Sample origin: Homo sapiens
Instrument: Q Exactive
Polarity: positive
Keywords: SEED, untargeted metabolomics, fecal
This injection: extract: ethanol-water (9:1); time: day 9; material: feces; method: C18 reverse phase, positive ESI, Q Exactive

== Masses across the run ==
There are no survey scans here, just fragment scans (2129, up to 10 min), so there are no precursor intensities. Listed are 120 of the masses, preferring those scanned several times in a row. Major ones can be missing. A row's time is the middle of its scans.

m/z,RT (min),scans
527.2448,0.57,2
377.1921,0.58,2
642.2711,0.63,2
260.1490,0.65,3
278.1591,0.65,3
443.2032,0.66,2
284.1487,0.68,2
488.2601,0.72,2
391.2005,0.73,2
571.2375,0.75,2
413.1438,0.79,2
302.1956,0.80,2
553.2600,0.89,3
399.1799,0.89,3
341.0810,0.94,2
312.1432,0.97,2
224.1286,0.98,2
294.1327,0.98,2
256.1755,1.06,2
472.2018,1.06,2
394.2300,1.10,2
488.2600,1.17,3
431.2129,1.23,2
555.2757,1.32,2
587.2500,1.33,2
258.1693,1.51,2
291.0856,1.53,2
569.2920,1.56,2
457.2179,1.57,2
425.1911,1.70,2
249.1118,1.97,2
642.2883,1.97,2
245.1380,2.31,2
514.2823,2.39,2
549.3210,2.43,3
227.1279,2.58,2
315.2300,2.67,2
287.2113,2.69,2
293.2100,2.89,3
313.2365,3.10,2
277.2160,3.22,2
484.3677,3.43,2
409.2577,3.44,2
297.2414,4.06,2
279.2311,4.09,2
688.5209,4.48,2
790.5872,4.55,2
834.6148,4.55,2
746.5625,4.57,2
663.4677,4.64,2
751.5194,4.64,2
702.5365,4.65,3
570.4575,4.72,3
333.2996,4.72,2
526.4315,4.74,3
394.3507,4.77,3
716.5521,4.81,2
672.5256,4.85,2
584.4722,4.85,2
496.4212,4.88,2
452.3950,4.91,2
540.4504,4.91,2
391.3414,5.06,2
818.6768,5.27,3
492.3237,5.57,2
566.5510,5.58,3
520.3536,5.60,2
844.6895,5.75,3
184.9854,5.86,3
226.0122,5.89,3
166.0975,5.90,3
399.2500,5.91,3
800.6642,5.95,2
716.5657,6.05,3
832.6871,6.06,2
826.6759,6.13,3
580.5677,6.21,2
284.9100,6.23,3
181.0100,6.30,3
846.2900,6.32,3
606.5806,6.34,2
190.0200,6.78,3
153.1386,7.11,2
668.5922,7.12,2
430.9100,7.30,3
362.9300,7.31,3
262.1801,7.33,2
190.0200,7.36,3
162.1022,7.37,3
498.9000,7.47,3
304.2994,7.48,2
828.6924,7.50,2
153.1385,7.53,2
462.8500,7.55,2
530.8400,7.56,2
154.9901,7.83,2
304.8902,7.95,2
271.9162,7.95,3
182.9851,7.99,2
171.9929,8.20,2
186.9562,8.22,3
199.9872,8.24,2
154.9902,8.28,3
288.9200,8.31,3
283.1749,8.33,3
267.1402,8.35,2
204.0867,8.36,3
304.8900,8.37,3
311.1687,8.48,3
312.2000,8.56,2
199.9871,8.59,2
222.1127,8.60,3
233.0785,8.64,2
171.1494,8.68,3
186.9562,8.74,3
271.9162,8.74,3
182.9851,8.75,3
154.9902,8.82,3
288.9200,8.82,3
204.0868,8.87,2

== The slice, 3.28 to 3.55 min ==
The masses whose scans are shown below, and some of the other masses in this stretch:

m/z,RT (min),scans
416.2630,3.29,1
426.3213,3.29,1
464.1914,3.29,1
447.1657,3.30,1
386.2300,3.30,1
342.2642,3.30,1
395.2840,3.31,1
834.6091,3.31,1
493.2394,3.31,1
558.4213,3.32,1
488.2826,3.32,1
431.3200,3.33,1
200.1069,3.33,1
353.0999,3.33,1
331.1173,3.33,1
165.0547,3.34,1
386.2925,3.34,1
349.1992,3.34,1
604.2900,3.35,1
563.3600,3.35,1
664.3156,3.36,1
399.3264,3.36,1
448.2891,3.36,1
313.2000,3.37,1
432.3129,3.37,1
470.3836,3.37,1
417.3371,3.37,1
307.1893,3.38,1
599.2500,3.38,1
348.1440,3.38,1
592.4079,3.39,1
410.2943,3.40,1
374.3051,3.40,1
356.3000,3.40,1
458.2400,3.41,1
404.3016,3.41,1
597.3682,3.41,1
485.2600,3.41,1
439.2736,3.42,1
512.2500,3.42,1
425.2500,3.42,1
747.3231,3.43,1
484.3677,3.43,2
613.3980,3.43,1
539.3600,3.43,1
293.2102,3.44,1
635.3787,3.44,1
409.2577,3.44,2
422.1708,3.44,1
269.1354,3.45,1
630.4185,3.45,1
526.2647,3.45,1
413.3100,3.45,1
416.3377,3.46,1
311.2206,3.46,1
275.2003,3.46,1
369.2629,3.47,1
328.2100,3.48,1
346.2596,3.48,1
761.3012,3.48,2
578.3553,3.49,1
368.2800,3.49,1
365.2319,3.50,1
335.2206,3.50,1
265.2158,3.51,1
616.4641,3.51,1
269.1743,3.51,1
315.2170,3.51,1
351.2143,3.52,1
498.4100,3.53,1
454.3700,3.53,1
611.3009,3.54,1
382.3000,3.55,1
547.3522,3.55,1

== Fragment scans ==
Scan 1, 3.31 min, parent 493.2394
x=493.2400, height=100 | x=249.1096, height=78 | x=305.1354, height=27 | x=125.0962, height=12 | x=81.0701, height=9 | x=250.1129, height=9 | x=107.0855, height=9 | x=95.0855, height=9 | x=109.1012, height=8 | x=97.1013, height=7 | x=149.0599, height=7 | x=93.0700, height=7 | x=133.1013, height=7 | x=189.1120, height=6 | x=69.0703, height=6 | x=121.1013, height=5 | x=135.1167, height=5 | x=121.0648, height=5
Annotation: C24H38NaO9+; most likely C24H38O9 as [M+Na]+. No structure assigned. (p = 0.82).
Assigned peaks: 493.2400 C24H38NaO9+ (precursor) | 305.1354 C15H22NaO5+ | 249.1096 C12H18NaO4+ | 189.1120 C9H17O4+ | 149.0599 C9H9O2+ | 135.1167 C10H15+ | 133.1013 C10H13+ | 125.0962 C8H13O+ | 121.1013 C9H13+ | 121.0648 C8H9O+ | 109.1012 C8H13+ | 107.0855 C8H11+ | 97.1013 C7H13+ | 95.0855 C7H11+ | 93.0700 C7H9+ | 81.0701 C6H9+ | 69.0703 C5H9+

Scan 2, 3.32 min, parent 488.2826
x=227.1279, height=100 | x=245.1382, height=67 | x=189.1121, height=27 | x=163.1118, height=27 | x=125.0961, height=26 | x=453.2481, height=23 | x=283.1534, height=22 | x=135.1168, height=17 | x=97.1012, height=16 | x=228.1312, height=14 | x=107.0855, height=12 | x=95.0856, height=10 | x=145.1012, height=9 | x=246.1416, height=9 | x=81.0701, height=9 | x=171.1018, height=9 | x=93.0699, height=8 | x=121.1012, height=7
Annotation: Appears at about the same time as scan 1, and together they fit one molecule, C24H38O9, as [M+Na]+ there and [M+NH4]+ here. From this scan alone: Formula candidates: C24H42NO9+ 0.08. Low-mass fragments fit 145.1012 C11H13+, 135.1168 C10H15+, 121.1012 C9H13+, 107.0855 C8H11+, 97.1012 C7H13+, 95.0856 C7H11+, 93.0699 C7H9+, 81.0701 C6H9+.

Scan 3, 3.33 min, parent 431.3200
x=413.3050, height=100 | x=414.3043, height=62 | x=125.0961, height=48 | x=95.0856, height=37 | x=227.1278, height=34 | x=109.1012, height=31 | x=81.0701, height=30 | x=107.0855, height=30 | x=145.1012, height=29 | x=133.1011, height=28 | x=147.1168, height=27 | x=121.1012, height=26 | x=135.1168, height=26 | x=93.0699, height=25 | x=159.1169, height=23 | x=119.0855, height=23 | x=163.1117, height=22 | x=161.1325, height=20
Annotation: Low-mass fragments fit 161.1325 C12H17+, 159.1169 C12H15+, 147.1168 C11H15+, 145.1012 C11H13+, 135.1168 C10H15+, 133.1011 C10H13+, 121.1012 C9H13+, 119.0855 C9H11+, 109.1012 C8H13+, 107.0855 C8H11+, 95.0856 C7H11+, 93.0699 C7H9+, 81.0701 C6H9+.

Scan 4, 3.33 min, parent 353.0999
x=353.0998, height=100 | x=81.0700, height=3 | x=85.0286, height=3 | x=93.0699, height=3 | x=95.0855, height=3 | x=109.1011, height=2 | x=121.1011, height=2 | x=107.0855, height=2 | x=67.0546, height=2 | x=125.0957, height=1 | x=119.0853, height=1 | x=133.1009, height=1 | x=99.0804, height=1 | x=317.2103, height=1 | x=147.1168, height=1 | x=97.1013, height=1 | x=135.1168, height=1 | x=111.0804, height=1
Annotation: C18H18NaO6+; most likely C18H18O6 as [M+Na]+. No structure assigned. A better scan would help confirm this. (p = 0.71).
Assigned peaks: 353.0998 C18H18NaO6+ (precursor) | 147.1168 C11H15+ | 135.1168 C10H15+ | 133.1009 C10H13+ | 125.0957 C8H13O+ | 121.1011 C9H13+ | 119.0853 C9H11+ | 111.0804 C7H11O+ | 109.1011 C8H13+ | 107.0855 C8H11+ | 99.0804 C6H11O+ | 97.1013 C7H13+ | 95.0855 C7H11+ | 93.0699 C7H9+ | 85.0286 C4H5O2+ | 81.0700 C6H9+ | 67.0546 C5H7+

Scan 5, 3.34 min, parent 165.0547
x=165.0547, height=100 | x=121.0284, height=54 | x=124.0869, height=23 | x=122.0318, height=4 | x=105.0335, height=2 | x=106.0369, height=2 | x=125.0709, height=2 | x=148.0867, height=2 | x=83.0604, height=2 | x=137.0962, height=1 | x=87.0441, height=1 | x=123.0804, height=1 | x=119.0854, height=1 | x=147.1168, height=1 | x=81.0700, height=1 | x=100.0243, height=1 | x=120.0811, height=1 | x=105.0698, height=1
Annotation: Ion formula probably C9H9O3+. May be an in-source fragment. (p = 0.67).
Assigned peaks: 165.0547 C9H9O3+ (precursor) | 121.0284 C7H5O2+ | 105.0335 C7H5O+

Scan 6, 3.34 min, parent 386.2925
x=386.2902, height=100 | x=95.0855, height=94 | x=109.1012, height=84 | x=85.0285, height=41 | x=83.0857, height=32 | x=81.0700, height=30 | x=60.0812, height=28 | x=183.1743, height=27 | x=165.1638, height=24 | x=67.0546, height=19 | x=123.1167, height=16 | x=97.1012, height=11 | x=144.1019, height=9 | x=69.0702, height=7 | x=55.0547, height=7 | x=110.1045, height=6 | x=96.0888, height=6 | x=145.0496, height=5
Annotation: C21H40NO5+; most likely C21H39NO5 as [M+H]+. No structure assigned. (p = 0.83).
Assigned peaks: 386.2902 C21H40NO5+ (precursor) | 183.1743 C12H23O+ | 165.1638 C12H21+ | 145.0496 C6H9O4+ | 144.1019 C7H14NO2+ | 123.1167 C9H15+ | 109.1012 C8H13+ | 97.1012 C7H13+ | 95.0855 C7H11+ | 85.0285 C4H5O2+ | 83.0857 C6H11+ | 81.0700 C6H9+ | 69.0702 C5H9+ | 67.0546 C5H7+ | 60.0812 C3H10N+ | 55.0547 C4H7+

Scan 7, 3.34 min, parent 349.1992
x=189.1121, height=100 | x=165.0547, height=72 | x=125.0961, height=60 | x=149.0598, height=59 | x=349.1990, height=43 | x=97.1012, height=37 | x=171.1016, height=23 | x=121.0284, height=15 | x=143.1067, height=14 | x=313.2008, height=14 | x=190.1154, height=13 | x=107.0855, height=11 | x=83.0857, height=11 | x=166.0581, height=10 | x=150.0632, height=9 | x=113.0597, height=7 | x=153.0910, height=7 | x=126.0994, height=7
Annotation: Ion formula probably C20H29O5+. A better scan would help confirm this. (p = 0.79).
Assigned peaks: 349.1990 C20H29O5+ (precursor) | 189.1121 C9H17O4+ | 171.1016 C9H15O3+ | 165.0547 C9H9O3+ | 153.0910 C9H13O2+ | 149.0598 C9H9O2+ | 143.1067 C8H15O2+ | 125.0961 C8H13O+ | 121.0284 C7H5O2+ | 113.0597 C6H9O2+ | 107.0855 C8H11+ | 97.1012 C7H13+ | 83.0857 C6H11+

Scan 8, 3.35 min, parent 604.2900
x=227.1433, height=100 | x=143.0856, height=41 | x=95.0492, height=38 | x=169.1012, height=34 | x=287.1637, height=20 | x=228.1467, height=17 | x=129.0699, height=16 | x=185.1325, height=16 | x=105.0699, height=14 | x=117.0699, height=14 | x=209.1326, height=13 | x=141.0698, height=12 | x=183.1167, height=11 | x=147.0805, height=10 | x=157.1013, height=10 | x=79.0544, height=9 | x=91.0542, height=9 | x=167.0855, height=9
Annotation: Formula candidates: C35H42NO8+ 0.14. Low-mass fragments fit 169.1012 C13H13+, 157.1013 C12H13+, 143.0856 C11H11+, 141.0698 C11H9+, 129.0699 C10H9+, 117.0699 C9H9+, 105.0699 C8H9+, 91.0542 C7H7+, 79.0544 C6H7+.

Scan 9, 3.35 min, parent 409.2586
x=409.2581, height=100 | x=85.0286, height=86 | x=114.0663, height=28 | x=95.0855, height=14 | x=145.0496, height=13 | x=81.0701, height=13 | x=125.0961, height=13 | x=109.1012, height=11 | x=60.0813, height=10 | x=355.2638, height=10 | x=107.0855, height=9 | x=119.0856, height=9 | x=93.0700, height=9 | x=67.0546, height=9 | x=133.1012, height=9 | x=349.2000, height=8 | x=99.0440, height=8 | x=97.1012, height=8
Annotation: Ion formula probably C21H38NaO6+. This ion alone may not settle the call. (p = 0.68).
Assigned peaks: 409.2581 C21H38NaO6+ (precursor) | 349.2000 C18H30NaO5+ | 145.0496 C6H9O4+ | 133.1012 C10H13+ | 125.0961 C8H13O+ | 119.0856 C9H11+ | 109.1012 C8H13+ | 107.0855 C8H11+ | 99.0440 C5H7O2+ | 97.1012 C7H13+ | 95.0855 C7H11+ | 93.0700 C7H9+ | 85.0286 C4H5O2+ | 81.0701 C6H9+ | 67.0546 C5H7+

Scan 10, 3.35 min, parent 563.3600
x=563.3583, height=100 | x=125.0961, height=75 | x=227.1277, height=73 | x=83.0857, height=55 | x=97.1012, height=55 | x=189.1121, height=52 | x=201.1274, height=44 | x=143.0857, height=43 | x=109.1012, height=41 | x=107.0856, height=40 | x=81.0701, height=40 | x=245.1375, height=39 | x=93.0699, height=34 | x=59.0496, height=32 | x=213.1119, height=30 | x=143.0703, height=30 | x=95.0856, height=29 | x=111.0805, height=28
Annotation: Formula candidates: C32H51O8+ 0.21. Low-mass fragments fit 143.0857 C11H11+, 109.1012 C8H13+, 107.0856 C8H11+, 97.1012 C7H13+, 95.0856 C7H11+, 93.0699 C7H9+, 83.0857 C6H11+, 81.0701 C6H9+, 59.0496 C3H7O+.

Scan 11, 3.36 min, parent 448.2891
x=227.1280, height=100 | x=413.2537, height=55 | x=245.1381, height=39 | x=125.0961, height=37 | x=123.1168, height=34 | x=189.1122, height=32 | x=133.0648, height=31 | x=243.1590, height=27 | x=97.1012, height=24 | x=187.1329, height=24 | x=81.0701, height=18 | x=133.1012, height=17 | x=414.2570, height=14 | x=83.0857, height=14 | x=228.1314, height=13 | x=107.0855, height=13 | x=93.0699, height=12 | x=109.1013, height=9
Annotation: Ion formula probably C22H42NO8+.
Assigned peaks: 413.2537 C22H37O7+ | 245.1381 C12H21O5+ | 243.1590 C13H23O4+ | 227.1280 C12H19O4+ | 189.1122 C9H17O4+ | 187.1329 C10H19O3+ | 133.1012 C10H13+ | 133.0648 C9H9O+ | 125.0961 C8H13O+ | 123.1168 C9H15+ | 109.1013 C8H13+ | 107.0855 C8H11+ | 97.1012 C7H13+ | 93.0699 C7H9+ | 83.0857 C6H11+ | 81.0701 C6H9+

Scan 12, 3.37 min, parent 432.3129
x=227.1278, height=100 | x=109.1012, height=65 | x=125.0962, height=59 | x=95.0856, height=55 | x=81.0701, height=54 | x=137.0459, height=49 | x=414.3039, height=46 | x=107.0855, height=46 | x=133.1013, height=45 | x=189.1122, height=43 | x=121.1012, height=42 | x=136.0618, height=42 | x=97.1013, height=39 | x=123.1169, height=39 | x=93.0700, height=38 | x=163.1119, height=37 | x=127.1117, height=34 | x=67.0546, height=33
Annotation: Tentatively Glycoursodeoxycholic acid, CC(CCC(=O)NCC(=O)O)C1CCC2C3C(O)CC4CC(O)CCC4(C)C3CCC12C or a related isomer (C26H43NO5, [M+H-H2O]+). (p = 0.69).
Assigned peaks: 227.1278 C12H19O4+ | 189.1122 C9H17O4+ | 163.1119 C11H15O+ | 133.1013 C10H13+ | 127.1117 C8H15O+ | 125.0962 C8H13O+ | 123.1169 C9H15+ | 121.1012 C9H13+ | 109.1012 C8H13+ | 107.0855 C8H11+ | 97.1013 C7H13+ | 95.0856 C7H11+ | 93.0700 C7H9+ | 81.0701 C6H9+ | 67.0546 C5H7+

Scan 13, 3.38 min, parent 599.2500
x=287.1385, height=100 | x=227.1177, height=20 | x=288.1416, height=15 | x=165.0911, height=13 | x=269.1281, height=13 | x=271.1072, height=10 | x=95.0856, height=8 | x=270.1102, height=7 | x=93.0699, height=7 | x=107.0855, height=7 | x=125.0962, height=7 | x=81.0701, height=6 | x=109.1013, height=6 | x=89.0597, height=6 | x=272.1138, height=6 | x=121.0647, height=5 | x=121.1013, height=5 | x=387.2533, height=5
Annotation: C33H35N4O7+; most likely C33H34N4O7 as [M+H]+. No structure assigned. (p = 0.70).
Candidates for C33H34N4O7 [M+H]+, with the chance of each: 0.33 C=CC1=C(C)C(=Cc2[nH]c(C(=O)c3[nH]c(C=C4NC(=O)C(C)=C4C=C)c(C)c3CCC(=O)O)c(CCC(=O)O)c2C)NC1=O | 0.67 none of these
Assigned peaks: 387.2533 C25H31N4+ | 287.1385 C16H19N2O3+ | 272.1138 C12H18NO6+ | 271.1072 C15H15N2O3+ | 269.1281 C16H17N2O2+ | 227.1177 C14H15N2O+ | 165.0911 C10H13O2+ | 125.0962 C8H13O+ | 121.1013 C9H13+ | 121.0647 C8H9O+ | 109.1013 C8H13+ | 107.0855 C8H11+ | 95.0856 C7H11+ | 93.0699 C7H9+ | 81.0701 C6H9+

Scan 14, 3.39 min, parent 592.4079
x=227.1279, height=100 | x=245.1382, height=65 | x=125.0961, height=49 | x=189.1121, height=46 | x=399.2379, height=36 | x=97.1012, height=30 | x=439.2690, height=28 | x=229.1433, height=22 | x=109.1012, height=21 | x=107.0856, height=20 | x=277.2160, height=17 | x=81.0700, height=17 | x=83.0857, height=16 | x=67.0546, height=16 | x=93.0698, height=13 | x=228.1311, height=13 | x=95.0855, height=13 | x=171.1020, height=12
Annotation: Low-mass fragments fit 171.1020 C9H15O3+, 109.1012 C8H13+, 107.0856 C8H11+, 97.1012 C7H13+, 95.0855 C7H11+, 93.0698 C7H9+, 83.0857 C6H11+, 81.0700 C6H9+, 67.0546 C5H7+.

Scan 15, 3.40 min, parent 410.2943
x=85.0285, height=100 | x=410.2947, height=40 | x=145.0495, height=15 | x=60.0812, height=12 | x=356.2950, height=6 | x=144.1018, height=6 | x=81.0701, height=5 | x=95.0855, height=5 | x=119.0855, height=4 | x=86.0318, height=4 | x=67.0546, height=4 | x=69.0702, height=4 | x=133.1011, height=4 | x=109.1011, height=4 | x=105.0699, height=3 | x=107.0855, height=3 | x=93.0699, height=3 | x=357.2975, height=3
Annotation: Low-mass fragments fit 95.0855 C7H11+, 85.0285 C4H5O2+, 81.0701 C6H9+, 60.0812 C3H10N+. Commonly read as 85.0285 (the acylcarnitine marker), though other structures fit.

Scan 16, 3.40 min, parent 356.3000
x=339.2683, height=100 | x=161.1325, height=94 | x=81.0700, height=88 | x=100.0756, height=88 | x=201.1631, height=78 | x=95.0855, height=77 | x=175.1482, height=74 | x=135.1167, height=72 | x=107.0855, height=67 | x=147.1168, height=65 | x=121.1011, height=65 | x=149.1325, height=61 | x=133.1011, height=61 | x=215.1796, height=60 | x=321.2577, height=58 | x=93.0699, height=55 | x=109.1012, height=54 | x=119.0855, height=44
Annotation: Low-mass fragments fit 149.1325 C11H17+, 147.1168 C11H15+, 135.1167 C10H15+, 133.1011 C10H13+, 121.1011 C9H13+, 119.0855 C9H11+, 109.1012 C8H13+, 107.0855 C8H11+, 95.0855 C7H11+, 93.0699 C7H9+, 81.0700 C6H9+.

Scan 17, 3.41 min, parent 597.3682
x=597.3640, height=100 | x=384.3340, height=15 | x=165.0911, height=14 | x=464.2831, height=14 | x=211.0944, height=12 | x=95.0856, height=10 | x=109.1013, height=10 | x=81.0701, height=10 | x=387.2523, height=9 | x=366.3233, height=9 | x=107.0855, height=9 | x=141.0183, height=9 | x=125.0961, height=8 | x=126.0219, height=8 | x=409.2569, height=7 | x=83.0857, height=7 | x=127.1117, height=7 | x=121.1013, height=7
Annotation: Low-mass fragments fit 121.1013 C9H13+, 109.1013 C8H13+, 107.0855 C8H11+, 95.0856 C7H11+, 83.0857 C6H11+, 81.0701 C6H9+.

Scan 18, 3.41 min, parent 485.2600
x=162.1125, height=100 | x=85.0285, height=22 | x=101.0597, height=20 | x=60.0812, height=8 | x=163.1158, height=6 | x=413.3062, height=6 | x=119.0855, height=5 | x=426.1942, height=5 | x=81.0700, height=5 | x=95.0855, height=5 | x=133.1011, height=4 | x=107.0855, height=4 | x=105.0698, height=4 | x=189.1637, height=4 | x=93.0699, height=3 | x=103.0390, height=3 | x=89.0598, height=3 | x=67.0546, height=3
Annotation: Ion formula probably C22H37N4O8+. (p = 0.56).
Candidates for C22H36N4O8 [M+H]+, with the chance of each: 0.11 C[N+](C)(C)CC(CC(=O)[O-])OC(=O)C(CCC(N)=O)NC(=O)C(CC(N)C(=O)O)=C1CCCC1 (in silico) | 0.89 none of these
Assigned peaks: 162.1125 C7H16NO3+ | 133.1011 C10H13+ | 119.0855 C9H11+ | 107.0855 C8H11+ | 101.0597 C5H9O2+ | 95.0855 C7H11+ | 85.0285 C4H5O2+ | 81.0700 C6H9+ | 60.0812 C3H10N+

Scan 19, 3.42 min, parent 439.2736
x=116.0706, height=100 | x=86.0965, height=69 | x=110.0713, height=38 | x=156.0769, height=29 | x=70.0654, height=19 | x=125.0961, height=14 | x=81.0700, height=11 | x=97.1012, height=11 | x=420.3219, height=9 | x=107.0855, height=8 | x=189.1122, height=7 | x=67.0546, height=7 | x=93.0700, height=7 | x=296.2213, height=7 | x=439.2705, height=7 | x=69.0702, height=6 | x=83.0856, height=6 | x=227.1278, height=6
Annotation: Low-mass fragments fit 116.0706 C5H10NO2+, 107.0855 C8H11+, 97.1012 C7H13+, 93.0700 C7H9+, 86.0965 C5H12N+, 83.0856 C6H11+, 81.0700 C6H9+, 70.0654 C4H8N+, 69.0702 C5H9+, 67.0546 C5H7+. Commonly read as 86.0965 (leucine or isoleucine immonium), 70.0654 (proline immonium), though other structures fit.

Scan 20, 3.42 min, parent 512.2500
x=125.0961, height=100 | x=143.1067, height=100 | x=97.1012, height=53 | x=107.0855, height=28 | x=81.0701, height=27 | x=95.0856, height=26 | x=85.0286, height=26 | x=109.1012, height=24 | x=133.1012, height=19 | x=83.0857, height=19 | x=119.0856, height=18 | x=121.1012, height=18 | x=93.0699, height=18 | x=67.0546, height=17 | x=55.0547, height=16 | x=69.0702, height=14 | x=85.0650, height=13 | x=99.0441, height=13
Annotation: Formula candidates: C25H38NO10+ 0.31. Low-mass fragments fit 133.1012 C10H13+, 121.1012 C9H13+, 119.0856 C9H11+, 109.1012 C8H13+, 107.0855 C8H11+, 97.1012 C7H13+, 95.0856 C7H11+, 93.0699 C7H9+, 85.0286 C4H5O2+, 83.0857 C6H11+, 81.0701 C6H9+, 69.0702 C5H9+, 67.0546 C5H7+, 55.0547 C4H7+.

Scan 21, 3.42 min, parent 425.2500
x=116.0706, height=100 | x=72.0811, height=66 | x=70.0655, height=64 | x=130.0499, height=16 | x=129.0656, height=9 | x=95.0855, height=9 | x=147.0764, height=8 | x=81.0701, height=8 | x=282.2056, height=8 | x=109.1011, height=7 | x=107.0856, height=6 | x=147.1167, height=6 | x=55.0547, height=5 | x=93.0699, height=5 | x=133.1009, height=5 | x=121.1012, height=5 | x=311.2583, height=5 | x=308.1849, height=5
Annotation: Formula candidates: C18H37N2O9+ 0.14. Low-mass fragments fit 147.1167 C11H15+, 147.0764 C5H11N2O3+, 130.0499 C5H8NO3+, 129.0656 C5H9N2O2+, 116.0706 C5H10NO2+, 109.1011 C8H13+, 107.0856 C8H11+, 95.0855 C7H11+, 93.0699 C7H9+, 81.0701 C6H9+, 72.0811 C4H10N+, 70.0655 C4H8N+, 55.0547 C4H7+. Commonly read as 70.0655 (proline immonium), though other structures fit.

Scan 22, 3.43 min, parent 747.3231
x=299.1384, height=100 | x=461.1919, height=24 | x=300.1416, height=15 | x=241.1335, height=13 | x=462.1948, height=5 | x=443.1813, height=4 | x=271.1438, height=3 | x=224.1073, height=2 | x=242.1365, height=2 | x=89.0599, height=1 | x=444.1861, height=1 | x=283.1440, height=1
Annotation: Tentatively C=CC1=C(C)C(=Cc2[nH]c(Cc3[nH]c(C=C4NC(=O)C(C)=C4C=C)c(C)c3CCC(=O)OCC3OC(O)C(O)C(O)C3O)c(CCC(=O)O)c2C)NC1=O or a related isomer (C39H46N4O11, [M+H]+). (p = 0.52).
Candidates for C39H46N4O11 [M+H]+, with the chance of each: 0.08 C=CC1=C(C)C(=Cc2[nH]c(Cc3[nH]c(C=C4NC(=O)C(C)=C4C=C)c(C)c3CCC(=O)OCC3OC(O)C(O)C(O)C3O)c(CCC(=O)O)c2C)NC1=O | 0.08 C=CC1=C(C)C(=Cc2[nH]c(Cc3[nH]c(C=C4NC(=O)C(C)=C4C=C)c(C)c3CCC(=O)O)c(CCC(=O)OC3OC(CO)C(O)C(O)C3O)c2C)NC1=O | 0.03 C=CC1=C(C)C(=Cc2[nH]c(Cc3[nH]c(C=C4NC(=O)C(C)=C4C=C)c(C)c3CCC(=O)O)c(CCC(=O)OC3C(O)OC(CO)C(O)C3O)c2C)NC1=O (in silico) | 0.81 none of these
Assigned peaks: 461.1919 C23H29N2O8+ | 299.1384 C17H19N2O3+ | 241.1335 C15H17N2O+

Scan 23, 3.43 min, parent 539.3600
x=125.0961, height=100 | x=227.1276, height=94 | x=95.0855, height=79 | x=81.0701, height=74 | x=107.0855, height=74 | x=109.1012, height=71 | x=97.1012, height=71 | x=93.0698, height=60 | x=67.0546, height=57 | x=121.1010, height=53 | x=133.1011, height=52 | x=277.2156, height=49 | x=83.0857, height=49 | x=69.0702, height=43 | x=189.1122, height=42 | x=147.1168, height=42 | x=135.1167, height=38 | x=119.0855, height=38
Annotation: Low-mass fragments fit 147.1168 C11H15+, 135.1167 C10H15+, 133.1011 C10H13+, 121.1010 C9H13+, 119.0855 C9H11+, 109.1012 C8H13+, 107.0855 C8H11+, 97.1012 C7H13+, 95.0855 C7H11+, 93.0698 C7H9+, 83.0857 C6H11+, 81.0701 C6H9+, 69.0702 C5H9+, 67.0546 C5H7+.

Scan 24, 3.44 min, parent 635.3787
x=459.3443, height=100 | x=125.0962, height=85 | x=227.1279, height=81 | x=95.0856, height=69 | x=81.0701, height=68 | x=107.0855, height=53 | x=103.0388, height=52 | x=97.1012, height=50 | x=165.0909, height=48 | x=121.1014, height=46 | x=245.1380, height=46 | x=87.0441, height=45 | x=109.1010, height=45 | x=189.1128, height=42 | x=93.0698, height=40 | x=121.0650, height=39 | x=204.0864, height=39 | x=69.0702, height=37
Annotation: Ion formula probably C35H55O10+. A better scan would help confirm this. (p = 0.71).
Assigned peaks: 459.3443 C29H47O4+ | 245.1380 C12H21O5+ | 227.1279 C12H19O4+ | 189.1128 C9H17O4+ | 165.0909 C10H13O2+ | 125.0962 C8H13O+ | 121.1014 C9H13+ | 121.0650 C8H9O+ | 109.1010 C8H13+ | 107.0855 C8H11+ | 103.0388 C4H7O3+ | 97.1012 C7H13+ | 95.0856 C7H11+ | 93.0698 C7H9+ | 87.0441 C4H7O2+ | 81.0701 C6H9+ | 69.0702 C5H9+

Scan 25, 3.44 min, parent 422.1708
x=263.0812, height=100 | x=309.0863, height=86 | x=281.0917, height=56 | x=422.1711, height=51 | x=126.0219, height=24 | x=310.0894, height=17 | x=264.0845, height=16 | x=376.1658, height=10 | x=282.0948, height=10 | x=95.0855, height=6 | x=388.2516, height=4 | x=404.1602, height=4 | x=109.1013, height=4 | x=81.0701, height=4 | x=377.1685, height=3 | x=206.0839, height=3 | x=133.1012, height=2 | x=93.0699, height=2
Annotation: C23H24N3O5+; most likely C23H23N3O5 as [M+H]+. No structure assigned. (p = 0.87).
Candidates for C23H23N3O5 [M+H]+, with the chance of each: 0.11 CC(C)CC(NC(=O)c1cc2c([nH]c3ccccc32)c(-c2ccc(CO)o2)n1)C(=O)O (in silico) | 0.08 CCC(C)C(NC(=O)c1cc2c([nH]c3ccccc32)c(-c2ccc(CO)o2)n1)C(=O)O (in silico) | 0.81 none of these
Assigned peaks: 422.1711 C23H24N3O5+ (precursor) | 376.1658 C22H22N3O3+ | 309.0863 C17H13N2O4+ | 281.0917 C16H13N2O3+ | 263.0812 C16H11N2O2+ | 95.0855 C7H11+

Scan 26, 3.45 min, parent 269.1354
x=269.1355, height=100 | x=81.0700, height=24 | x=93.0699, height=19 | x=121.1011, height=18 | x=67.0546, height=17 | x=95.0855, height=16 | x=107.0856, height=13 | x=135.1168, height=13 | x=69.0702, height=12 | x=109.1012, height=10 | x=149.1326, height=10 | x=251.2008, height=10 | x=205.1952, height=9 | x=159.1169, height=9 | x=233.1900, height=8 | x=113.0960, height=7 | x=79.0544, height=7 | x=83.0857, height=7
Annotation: Ion formula probably C12H22NaO5+. This spectrum alone may not be enough to confirm it. (p = 0.65).
Assigned peaks: 269.1355 C12H22NaO5+ (precursor) | 149.1326 C11H17+ | 135.1168 C10H15+ | 121.1011 C9H13+ | 113.0960 C7H13O+ | 109.1012 C8H13+ | 107.0856 C8H11+ | 95.0855 C7H11+ | 93.0699 C7H9+ | 83.0857 C6H11+ | 81.0700 C6H9+ | 79.0544 C6H7+ | 69.0702 C5H9+ | 67.0546 C5H7+

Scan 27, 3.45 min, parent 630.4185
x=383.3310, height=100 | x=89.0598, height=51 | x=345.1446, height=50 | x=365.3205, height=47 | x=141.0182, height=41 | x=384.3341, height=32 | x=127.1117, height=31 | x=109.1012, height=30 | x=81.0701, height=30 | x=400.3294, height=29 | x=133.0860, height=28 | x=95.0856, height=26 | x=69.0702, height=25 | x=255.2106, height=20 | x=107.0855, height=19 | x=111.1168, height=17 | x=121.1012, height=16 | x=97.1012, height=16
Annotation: C33H60NO10+; most likely C33H56O10 as [M+NH4]+. No structure assigned. (p = 0.71).
Assigned peaks: 255.2106 C19H27+ | 141.0182 C6H5O4+ | 133.0860 C6H13O3+ | 127.1117 C8H15O+ | 121.1012 C9H13+ | 111.1168 C8H15+ | 109.1012 C8H13+ | 107.0855 C8H11+ | 97.1012 C7H13+ | 95.0856 C7H11+ | 89.0598 C4H9O2+ | 81.0701 C6H9+ | 69.0702 C5H9+

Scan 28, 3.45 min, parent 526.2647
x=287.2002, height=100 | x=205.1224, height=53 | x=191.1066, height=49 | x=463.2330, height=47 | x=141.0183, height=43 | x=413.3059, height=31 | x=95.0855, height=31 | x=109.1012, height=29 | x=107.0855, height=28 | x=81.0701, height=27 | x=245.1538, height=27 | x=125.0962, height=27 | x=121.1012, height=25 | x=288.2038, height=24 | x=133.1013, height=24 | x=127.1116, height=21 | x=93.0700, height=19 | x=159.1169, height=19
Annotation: Ion formula probably C26H40NO10+. (p = 0.55).
Assigned peaks: 463.2330 C25H35O8+ | 287.2002 C19H27O2+ | 245.1538 C16H21O2+ | 205.1224 C13H17O2+ | 191.1066 C12H15O2+ | 159.1169 C12H15+ | 141.0183 C6H5O4+ | 133.1013 C10H13+ | 127.1116 C8H15O+ | 125.0962 C8H13O+ | 121.1012 C9H13+ | 109.1012 C8H13+ | 107.0855 C8H11+ | 95.0855 C7H11+ | 93.0700 C7H9+ | 81.0701 C6H9+

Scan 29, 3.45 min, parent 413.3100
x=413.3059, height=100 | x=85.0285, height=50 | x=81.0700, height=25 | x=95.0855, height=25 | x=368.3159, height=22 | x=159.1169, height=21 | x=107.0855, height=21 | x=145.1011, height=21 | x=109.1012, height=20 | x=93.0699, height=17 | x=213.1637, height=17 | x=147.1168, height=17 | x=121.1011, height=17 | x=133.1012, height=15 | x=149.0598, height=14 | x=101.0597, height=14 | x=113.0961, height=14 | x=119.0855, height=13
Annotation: Low-mass fragments fit 159.1169 C12H15+, 147.1168 C11H15+, 145.1011 C11H13+, 133.1012 C10H13+, 121.1011 C9H13+, 119.0855 C9H11+, 109.1012 C8H13+, 107.0855 C8H11+, 95.0855 C7H11+, 93.0699 C7H9+, 85.0285 C4H5O2+, 81.0700 C6H9+.

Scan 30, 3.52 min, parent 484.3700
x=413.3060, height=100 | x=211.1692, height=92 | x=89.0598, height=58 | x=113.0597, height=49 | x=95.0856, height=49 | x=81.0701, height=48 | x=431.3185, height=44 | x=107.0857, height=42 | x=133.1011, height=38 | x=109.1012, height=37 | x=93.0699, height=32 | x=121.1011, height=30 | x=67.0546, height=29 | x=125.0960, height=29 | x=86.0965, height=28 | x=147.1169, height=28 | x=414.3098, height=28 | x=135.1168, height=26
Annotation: Low-mass fragments fit 147.1169 C11H15+, 135.1168 C10H15+, 133.1011 C10H13+, 121.1011 C9H13+, 109.1012 C8H13+, 107.0857 C8H11+, 95.0856 C7H11+, 93.0699 C7H9+, 89.0598 C4H9O2+, 86.0965 C5H12N+, 81.0701 C6H9+, 67.0546 C5H7+. Commonly read as 89.0598 (polyethylene glycol unit), 86.0965 (leucine or isoleucine immonium), though other structures fit.

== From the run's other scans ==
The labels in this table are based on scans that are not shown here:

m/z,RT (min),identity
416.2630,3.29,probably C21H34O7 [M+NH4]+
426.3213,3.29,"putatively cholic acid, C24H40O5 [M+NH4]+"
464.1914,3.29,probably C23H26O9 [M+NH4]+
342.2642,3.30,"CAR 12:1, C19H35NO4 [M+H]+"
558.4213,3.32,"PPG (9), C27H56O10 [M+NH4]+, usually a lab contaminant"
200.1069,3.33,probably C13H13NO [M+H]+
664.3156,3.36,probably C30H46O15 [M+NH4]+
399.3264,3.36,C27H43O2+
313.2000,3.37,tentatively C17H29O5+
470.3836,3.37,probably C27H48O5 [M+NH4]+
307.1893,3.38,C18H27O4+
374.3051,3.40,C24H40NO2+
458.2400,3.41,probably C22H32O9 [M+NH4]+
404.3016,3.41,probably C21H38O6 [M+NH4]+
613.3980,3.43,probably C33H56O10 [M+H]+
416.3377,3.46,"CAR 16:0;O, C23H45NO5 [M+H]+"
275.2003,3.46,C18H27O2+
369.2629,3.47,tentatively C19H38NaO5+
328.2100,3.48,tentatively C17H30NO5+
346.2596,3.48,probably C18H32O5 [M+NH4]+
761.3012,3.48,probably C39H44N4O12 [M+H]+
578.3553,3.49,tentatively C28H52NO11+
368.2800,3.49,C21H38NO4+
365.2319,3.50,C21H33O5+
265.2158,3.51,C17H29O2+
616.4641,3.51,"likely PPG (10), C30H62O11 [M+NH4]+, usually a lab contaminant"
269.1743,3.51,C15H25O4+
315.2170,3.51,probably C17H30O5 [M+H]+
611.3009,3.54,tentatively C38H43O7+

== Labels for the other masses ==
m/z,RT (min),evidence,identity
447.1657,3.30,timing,probably [M+H]+ of the molecule that gives 464.1914 (C23H26O9)
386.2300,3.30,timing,probably [M+2Na-H]+ of the molecule that gives 342.2642 (CAR 12:1)
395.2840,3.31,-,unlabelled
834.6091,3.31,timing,probably [2M+NH4]+ of the molecule that gives 426.3213 (putatively cholic acid)
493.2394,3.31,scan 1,probably C24H38O9 [M+Na]+
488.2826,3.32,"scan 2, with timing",probably [M+NH4]+ of the molecule that gives 493.2394 (C24H38O9)
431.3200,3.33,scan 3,unlabelled
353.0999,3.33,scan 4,probably C18H18O6 [M+Na]+
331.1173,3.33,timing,probably [M+H]+ of the molecule that gives 353.0999 (C18H18O6)
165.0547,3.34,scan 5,tentatively C9H9O3+
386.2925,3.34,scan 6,probably C21H39NO5 [M+H]+
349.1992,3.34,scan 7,tentatively C20H29O5+
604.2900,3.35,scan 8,unlabelled
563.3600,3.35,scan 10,unlabelled
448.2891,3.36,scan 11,tentatively C22H42NO8+
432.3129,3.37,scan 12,"tentatively Glycoursodeoxycholic acid or an isomer, C26H43NO5 [M+H-H2O]+"
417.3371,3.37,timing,probably [M+H-2H2O]+ of the molecule that gives 470.3836 (C27H48O5)
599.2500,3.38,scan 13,probably C33H34N4O7 [M+H]+
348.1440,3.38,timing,probably [M+NH4]+ of the molecule that gives 353.0999 (C18H18O6)
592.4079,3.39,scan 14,unlabelled
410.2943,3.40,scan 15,unlabelled
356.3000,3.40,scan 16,unlabelled
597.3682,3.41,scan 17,unlabelled
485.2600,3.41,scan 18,tentatively C22H37N4O8+
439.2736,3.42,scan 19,unlabelled
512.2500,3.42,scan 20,unlabelled
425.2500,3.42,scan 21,unlabelled
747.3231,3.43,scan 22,"tentatively C=CC1=C(C)C(=Cc2[nH]c(Cc3[nH]c(C=C4NC(=O)C(C)=C4C=C)c(C)c3CCC(=O)OCC3OC(O)C(O)C(O)C3O)c(CCC(=O)O)c2C)NC1=O or an isomer, C39H46N4O11 [M+H]+"
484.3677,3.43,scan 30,unlabelled
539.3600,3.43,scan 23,unlabelled
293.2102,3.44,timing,probably [M+H-2H2O]+ of the molecule that gives 346.2596 (C18H32O5)
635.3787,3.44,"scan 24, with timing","tentatively C35H55O10+, though it may just be [M+Na]+ of the molecule that gives 630.4185 (C33H56O10)"
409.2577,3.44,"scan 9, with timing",probably [M+Na]+ of the molecule that gives 404.3016 (C21H38O6)
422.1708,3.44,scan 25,probably C23H23N3O5 [M+H]+
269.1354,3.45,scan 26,tentatively C12H22NaO5+
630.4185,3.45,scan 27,probably C33H56O10 [M+NH4]+
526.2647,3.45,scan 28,tentatively C26H40NO10+
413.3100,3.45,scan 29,unlabelled
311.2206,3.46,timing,probably [M+H-H2O]+ of the molecule that gives 346.2596 (C18H32O5)
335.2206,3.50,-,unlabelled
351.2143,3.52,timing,probably [M+Na]+ of the molecule that gives 346.2596 (C18H32O5)
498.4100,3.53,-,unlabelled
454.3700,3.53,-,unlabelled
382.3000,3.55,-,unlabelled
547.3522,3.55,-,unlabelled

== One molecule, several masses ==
- At 3.29 min, 2 masses probably come from one molecule, putatively cholic acid (C24H40O5): 426.3213 [M+NH4]+ and 834.6091 [2M+NH4]+.
- At 3.29 min, 2 masses probably come from one molecule, C23H26O9: 464.1914 [M+NH4]+ and 447.1657 [M+H]+.
- At 3.30 min, 2 masses probably come from one molecule, CAR 12:1 (C19H35NO4): 342.2642 [M+H]+ and 386.2300 [M+2Na-H]+.
- At 3.31 min, 2 masses probably come from one molecule, C24H38O9: 493.2394 [M+Na]+ and 488.2826 [M+NH4]+.
- At 3.33 min, 3 masses probably come from one molecule, C18H18O6: 353.0999 [M+Na]+, 331.1173 [M+H]+ and 348.1440 [M+NH4]+.
- At 3.37 min, 2 masses probably come from one molecule, C27H48O5: 470.3836 [M+NH4]+ and 417.3371 [M+H-2H2O]+.
- At 3.41 min, 2 masses probably come from one molecule, C21H38O6: 404.3016 [M+NH4]+ and 409.2577 [M+Na]+.
- At 3.48 min, 4 masses probably come from one molecule, C18H32O5: 346.2596 [M+NH4]+, 351.2143 [M+Na]+, 311.2206 [M+H-H2O]+ and 293.2102 [M+H-2H2O]+.